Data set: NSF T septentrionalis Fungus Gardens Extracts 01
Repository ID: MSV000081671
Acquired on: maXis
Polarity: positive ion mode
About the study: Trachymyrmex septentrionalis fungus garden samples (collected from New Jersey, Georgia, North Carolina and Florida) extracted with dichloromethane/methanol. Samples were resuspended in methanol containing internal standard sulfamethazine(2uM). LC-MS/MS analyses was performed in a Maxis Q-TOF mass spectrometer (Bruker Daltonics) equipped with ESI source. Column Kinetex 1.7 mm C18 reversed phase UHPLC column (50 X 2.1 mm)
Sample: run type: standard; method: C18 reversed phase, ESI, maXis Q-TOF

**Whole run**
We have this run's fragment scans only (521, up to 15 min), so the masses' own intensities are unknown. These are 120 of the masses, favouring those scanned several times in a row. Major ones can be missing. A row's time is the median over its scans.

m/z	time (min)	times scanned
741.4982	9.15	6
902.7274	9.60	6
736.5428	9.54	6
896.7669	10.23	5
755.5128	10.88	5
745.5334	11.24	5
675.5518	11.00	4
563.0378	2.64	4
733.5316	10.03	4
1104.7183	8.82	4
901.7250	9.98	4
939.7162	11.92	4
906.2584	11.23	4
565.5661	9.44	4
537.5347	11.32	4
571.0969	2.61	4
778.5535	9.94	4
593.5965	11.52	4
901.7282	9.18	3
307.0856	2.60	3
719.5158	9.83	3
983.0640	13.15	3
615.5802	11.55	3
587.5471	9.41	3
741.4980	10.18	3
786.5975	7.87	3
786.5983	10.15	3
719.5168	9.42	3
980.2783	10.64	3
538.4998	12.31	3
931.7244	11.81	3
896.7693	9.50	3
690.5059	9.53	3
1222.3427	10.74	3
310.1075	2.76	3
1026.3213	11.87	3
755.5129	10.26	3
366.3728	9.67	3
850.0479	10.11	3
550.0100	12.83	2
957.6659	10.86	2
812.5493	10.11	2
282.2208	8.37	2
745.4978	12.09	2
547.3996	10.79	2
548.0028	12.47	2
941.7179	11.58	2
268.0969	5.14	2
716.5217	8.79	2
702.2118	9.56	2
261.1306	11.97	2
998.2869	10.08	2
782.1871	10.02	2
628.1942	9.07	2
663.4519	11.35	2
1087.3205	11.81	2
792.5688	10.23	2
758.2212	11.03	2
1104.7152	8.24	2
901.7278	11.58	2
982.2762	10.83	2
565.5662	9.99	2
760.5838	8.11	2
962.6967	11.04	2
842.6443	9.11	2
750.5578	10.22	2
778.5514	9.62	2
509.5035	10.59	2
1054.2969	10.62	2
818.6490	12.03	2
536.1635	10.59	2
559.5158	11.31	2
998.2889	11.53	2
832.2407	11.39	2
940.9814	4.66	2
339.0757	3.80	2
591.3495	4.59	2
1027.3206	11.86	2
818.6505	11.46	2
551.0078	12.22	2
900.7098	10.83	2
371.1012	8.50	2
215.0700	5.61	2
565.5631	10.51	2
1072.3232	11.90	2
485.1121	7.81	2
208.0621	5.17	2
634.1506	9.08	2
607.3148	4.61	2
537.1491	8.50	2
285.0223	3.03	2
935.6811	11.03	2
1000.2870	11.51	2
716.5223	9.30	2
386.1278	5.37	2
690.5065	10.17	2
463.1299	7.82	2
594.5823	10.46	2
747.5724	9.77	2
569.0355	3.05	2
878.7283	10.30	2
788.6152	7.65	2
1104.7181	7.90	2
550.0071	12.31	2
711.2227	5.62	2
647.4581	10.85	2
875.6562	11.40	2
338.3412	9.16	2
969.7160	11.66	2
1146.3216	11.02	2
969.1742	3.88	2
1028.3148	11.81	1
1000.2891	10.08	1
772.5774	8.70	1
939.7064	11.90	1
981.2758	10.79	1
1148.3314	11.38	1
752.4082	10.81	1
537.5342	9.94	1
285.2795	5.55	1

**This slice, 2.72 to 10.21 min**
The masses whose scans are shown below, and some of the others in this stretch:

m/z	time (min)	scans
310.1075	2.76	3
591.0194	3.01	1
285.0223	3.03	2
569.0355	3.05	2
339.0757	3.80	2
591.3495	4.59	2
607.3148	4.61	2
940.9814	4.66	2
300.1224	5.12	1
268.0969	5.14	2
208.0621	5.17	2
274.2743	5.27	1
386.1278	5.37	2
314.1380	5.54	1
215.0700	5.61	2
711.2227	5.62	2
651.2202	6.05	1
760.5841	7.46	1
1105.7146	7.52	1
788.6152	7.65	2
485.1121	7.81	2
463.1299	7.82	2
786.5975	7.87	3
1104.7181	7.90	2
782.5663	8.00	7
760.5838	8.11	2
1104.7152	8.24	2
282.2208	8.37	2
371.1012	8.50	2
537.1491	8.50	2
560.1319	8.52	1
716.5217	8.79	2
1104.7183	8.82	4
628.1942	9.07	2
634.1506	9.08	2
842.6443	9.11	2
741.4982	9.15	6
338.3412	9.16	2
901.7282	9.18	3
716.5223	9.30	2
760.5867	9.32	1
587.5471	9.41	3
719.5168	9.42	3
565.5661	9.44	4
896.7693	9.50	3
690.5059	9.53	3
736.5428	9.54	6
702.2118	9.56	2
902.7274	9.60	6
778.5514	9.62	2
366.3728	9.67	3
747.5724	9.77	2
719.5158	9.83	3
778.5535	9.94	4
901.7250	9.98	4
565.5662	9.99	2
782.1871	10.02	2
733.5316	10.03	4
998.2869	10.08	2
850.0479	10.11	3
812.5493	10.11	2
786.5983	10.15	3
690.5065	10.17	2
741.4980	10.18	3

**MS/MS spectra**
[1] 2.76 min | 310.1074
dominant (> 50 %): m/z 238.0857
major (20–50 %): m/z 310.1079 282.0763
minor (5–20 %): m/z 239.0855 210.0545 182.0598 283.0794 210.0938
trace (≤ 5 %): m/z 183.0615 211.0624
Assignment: Ion formula probably C18H16NO4+.

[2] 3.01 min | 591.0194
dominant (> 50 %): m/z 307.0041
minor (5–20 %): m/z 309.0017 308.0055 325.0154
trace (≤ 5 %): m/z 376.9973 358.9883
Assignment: Ion formula C20H18Cl2N8NaO4S2+; adduct and structure open. Class: Benzene and substituted derivatives.

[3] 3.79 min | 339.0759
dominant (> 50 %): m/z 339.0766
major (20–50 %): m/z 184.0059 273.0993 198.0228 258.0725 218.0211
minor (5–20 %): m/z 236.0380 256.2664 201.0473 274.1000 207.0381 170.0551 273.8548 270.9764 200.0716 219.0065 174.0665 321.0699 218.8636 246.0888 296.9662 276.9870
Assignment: Ion formula probably C13H15N4O5S+.

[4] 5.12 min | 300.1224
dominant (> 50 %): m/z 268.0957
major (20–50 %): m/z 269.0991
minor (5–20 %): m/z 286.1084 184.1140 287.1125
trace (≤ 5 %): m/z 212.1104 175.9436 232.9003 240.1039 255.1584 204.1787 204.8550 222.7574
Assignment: Losses from the precursor: CH4O to 268.0957. Ion formula probably C17H18NO4+. A better scan would help confirm this.

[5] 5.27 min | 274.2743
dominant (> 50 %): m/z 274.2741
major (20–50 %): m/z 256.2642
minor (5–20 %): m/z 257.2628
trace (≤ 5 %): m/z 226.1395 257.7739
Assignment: Ion formula C16H36NO2+; adduct and structure open.

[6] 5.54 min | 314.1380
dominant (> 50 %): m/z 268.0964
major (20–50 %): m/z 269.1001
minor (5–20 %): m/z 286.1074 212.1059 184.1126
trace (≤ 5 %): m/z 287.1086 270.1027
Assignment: Ion formula C18H20NO4+; adduct and structure open. Class: Coumarins and derivatives.

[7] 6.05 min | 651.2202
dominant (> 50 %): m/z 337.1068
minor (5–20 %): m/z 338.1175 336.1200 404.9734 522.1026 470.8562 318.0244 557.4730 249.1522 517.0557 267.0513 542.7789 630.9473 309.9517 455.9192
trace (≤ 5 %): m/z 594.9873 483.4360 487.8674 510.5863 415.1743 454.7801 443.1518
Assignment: Ion formula probably C36H36NaO10+.

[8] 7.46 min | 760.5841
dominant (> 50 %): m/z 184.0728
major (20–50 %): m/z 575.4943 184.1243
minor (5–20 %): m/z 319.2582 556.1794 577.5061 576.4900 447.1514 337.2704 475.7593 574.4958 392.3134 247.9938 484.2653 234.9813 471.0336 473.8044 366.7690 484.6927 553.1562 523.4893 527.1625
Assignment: PC 34:1, C42H82NO8P, [M+H]+; phosphatidylcholine by its class-specific fragments. Only the total of carbons and double bonds is known.

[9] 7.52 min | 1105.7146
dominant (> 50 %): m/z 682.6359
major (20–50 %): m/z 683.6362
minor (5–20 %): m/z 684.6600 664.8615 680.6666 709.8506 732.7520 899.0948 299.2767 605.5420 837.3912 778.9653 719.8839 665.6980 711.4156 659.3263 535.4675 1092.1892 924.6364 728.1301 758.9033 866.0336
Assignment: Ion formula probably C54H107NO19P+. The selected precursor is its M+1 isotope peak.

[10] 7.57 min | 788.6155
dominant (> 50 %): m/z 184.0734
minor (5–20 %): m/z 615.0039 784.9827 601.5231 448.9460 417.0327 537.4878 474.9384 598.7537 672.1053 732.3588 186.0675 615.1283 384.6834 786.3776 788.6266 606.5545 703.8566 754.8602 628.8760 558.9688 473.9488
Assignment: PC 36:1, C44H86NO8P, [M+H]+; phosphatidylcholine by its class-specific fragments. Sum composition; the individual chains are not resolved.

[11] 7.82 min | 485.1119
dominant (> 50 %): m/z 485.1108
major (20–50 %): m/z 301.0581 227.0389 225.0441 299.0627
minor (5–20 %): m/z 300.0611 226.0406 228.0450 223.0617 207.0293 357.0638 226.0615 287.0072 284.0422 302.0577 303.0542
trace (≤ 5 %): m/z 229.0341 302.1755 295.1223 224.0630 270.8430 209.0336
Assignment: Likely siloxane background ion.

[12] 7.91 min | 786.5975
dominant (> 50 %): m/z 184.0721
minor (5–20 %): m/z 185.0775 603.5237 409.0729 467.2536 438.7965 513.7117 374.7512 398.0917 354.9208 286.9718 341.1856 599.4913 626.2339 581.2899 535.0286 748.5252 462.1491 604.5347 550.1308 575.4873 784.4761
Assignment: Lipid: PC 36:2 (C44H84NO8P, [M+H]+).

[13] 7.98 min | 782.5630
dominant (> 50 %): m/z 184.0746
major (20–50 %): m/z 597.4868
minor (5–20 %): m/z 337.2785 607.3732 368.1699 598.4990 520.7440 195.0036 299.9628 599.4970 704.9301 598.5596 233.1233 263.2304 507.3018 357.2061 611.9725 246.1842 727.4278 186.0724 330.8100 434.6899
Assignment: Ion formula C42H82NNaO8P+; adduct and structure open. Class: Glycerophospholipids. Another ion of the same compound would help confirm this.

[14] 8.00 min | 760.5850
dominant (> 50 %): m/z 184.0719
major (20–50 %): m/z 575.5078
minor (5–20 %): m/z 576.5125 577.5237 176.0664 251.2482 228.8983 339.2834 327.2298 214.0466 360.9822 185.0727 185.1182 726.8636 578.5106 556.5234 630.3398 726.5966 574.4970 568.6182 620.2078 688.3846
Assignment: [M+H]+ of PC 34:1, C42H82NO8P (rule-based lipid annotation).

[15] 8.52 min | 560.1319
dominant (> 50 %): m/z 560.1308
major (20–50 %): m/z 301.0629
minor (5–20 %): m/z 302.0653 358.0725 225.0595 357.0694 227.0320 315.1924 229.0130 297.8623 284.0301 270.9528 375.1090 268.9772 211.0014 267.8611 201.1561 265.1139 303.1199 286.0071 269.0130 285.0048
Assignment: Ion formula probably C28H22F4NO7+.
Candidates for C28H21F4NO7 [M+H]+, with the chance of each:
  galicaftor, O=C(O)c1ccc(C2CC(NC(=O)C3(c4ccc5c(c4)OC(F)(F)O5)CC3)c3ccc(OC(F)F)cc3O2)cc1 0.44
  not listed 0.56

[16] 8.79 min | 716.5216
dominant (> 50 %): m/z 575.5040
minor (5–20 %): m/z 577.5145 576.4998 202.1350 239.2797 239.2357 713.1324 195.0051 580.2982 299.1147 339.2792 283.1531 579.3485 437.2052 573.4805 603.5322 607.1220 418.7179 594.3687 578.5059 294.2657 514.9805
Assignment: PE 34:2, C39H74NO8P, [M+H]+; phosphatidylethanolamine by its class-specific fragments. Only the total of carbons and double bonds is known.

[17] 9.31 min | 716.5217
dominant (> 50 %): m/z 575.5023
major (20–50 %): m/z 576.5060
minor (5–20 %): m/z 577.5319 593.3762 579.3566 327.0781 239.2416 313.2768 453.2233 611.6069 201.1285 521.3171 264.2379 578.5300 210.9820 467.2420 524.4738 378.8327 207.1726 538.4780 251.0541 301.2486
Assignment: Fragments are those of a phosphatidylethanolamine. Mass fits PE 34:2, C39H74NO8P, as [M+H]+.

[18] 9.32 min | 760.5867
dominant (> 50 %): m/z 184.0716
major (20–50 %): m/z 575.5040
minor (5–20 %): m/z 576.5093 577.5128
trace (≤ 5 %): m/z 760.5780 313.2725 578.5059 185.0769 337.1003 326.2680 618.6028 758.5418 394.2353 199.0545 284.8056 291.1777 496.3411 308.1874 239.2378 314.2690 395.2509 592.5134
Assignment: Ion formula probably C42H83NO8P+.

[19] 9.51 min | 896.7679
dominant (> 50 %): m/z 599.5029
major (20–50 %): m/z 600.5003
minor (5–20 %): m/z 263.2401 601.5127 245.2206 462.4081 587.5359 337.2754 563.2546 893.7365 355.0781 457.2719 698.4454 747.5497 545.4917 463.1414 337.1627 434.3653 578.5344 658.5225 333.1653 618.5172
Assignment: Ion formula C57H102NO6+; adduct and structure open. Class: Glycerolipids.

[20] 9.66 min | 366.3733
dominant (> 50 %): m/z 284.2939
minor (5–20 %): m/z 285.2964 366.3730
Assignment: Ion formula C24H48NO+; adduct and structure open.
Candidates for C24H47NO [M+H]+, with the chance of each:
  N-cyclohexyloctadecanamide, CCCCCCCCCCCCCCCCCC(=O)NC1CCCCC1 0.10
  N-(3-ethylcyclobutyl)octadecanamide, CCCCCCCCCCCCCCCCCC(=O)NC1CC(CC)C1 0.03
  not listed 0.87

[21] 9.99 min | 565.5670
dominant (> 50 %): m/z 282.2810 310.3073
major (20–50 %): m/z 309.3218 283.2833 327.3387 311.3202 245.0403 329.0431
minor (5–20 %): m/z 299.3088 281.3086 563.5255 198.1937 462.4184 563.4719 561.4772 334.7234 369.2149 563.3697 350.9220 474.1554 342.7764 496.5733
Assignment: Ion formula C36H73N2O2+; adduct and structure open. A better scan would help confirm this.

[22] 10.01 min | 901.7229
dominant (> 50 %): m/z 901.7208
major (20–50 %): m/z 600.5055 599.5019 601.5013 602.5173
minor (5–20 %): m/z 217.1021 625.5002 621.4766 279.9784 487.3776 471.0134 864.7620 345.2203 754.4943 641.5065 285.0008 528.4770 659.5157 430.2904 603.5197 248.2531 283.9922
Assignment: Ion formula probably C57H98NaO6+.

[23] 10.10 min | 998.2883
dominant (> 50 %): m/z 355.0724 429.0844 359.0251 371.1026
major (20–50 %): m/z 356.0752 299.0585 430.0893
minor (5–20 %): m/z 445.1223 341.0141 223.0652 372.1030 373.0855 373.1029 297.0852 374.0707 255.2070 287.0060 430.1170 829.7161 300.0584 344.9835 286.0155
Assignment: Likely siloxane background ion. A better scan would help confirm this.

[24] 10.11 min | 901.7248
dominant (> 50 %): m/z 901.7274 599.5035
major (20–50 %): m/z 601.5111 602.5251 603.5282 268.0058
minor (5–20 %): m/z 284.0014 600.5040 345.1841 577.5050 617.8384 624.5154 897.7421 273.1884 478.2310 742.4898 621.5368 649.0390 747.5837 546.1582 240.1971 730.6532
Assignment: Ion formula probably C59H97O6+. Some main peaks are unassigned, so the spectrum may be mixed.

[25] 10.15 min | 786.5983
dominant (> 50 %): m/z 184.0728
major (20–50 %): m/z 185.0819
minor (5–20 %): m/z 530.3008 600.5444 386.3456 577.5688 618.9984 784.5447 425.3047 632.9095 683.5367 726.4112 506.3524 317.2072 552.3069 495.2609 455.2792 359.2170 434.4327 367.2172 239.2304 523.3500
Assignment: Lipid: PC 36:2 (C44H84NO8P, [M+H]+).

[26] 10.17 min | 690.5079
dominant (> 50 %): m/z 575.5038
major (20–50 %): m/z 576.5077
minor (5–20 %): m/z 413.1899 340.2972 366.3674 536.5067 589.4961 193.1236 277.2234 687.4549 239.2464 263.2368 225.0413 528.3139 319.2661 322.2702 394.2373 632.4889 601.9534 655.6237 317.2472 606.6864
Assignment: Ion formula probably C37H73NO8P+.

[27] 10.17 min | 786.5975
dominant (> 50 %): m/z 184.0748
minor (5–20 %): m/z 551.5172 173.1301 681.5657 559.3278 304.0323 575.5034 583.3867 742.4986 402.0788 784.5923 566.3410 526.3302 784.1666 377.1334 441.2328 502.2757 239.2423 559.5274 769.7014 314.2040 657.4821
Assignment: Ion formula probably C44H85NO8P+.

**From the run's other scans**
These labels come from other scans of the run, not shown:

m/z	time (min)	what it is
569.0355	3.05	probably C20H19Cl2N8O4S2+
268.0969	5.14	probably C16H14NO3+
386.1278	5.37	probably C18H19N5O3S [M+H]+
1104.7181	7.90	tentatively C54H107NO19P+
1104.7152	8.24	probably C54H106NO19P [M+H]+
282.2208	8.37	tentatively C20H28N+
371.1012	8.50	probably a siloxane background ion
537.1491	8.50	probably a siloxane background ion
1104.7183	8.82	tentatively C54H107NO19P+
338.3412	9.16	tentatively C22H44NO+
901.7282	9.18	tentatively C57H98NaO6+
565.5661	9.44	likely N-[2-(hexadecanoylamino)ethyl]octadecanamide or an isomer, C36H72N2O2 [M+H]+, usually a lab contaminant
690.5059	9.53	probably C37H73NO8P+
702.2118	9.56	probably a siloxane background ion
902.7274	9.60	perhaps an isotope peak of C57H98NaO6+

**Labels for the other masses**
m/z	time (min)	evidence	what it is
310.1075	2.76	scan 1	tentatively C18H16NO4+
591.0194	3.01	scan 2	C20H18Cl2N8NaO4S2+
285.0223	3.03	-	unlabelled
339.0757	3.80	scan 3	tentatively C13H15N4O5S+
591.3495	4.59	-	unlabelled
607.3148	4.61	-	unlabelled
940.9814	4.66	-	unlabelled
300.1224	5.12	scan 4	tentatively C17H18NO4+
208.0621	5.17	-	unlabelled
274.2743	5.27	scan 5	C16H36NO2+
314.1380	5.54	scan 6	C18H20NO4+
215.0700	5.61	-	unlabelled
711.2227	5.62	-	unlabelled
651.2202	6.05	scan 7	tentatively C36H36NaO10+
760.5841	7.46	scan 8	PC 34:1, C42H82NO8P [M+H]+
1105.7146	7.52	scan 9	perhaps an isotope peak of C54H107NO19P+
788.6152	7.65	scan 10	PC 36:1, C44H86NO8P [M+H]+
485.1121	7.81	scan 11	probably a siloxane background ion
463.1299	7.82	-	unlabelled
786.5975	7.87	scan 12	PC 36:2, C44H84NO8P [M+H]+
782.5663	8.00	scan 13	probably C42H82NNaO8P+
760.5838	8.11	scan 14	PC 34:1, C42H82NO8P [M+H]+
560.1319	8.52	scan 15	tentatively C28H22F4NO7+
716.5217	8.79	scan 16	PE 34:2, C39H74NO8P [M+H]+
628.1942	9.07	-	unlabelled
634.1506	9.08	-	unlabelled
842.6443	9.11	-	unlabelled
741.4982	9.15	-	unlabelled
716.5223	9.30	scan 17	PE 34:2, C39H74NO8P [M+H]+
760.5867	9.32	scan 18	tentatively C42H83NO8P+
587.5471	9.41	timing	probably [M+Na]+ of the molecule that gives 565.5661 (likely N-[2-(hexadecanoylamino)ethyl]octadecanamide or an isomer), usually a lab contaminant
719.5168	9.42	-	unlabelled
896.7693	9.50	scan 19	C57H102NO6+
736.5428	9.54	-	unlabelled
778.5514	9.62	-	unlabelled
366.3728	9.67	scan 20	C24H48NO+
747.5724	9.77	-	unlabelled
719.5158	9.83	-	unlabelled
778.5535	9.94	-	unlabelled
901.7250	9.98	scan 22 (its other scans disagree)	tentatively C57H98NaO6+
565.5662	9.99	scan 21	probably C36H73N2O2+
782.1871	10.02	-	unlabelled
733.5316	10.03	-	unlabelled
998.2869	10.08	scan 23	probably a siloxane background ion
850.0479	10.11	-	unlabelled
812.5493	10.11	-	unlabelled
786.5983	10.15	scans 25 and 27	PC 36:2, C44H84NO8P [M+H]+
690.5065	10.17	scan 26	tentatively C37H73NO8P+
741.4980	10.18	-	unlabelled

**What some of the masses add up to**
- At 9.44 min, 2 masses probably come from one molecule, likely N-[2-(hexadecanoylamino)ethyl]octadecanamide or an isomer (C36H72N2O2), usually a lab contaminant: 565.5661 [M+H]+ and 587.5471 [M+Na]+.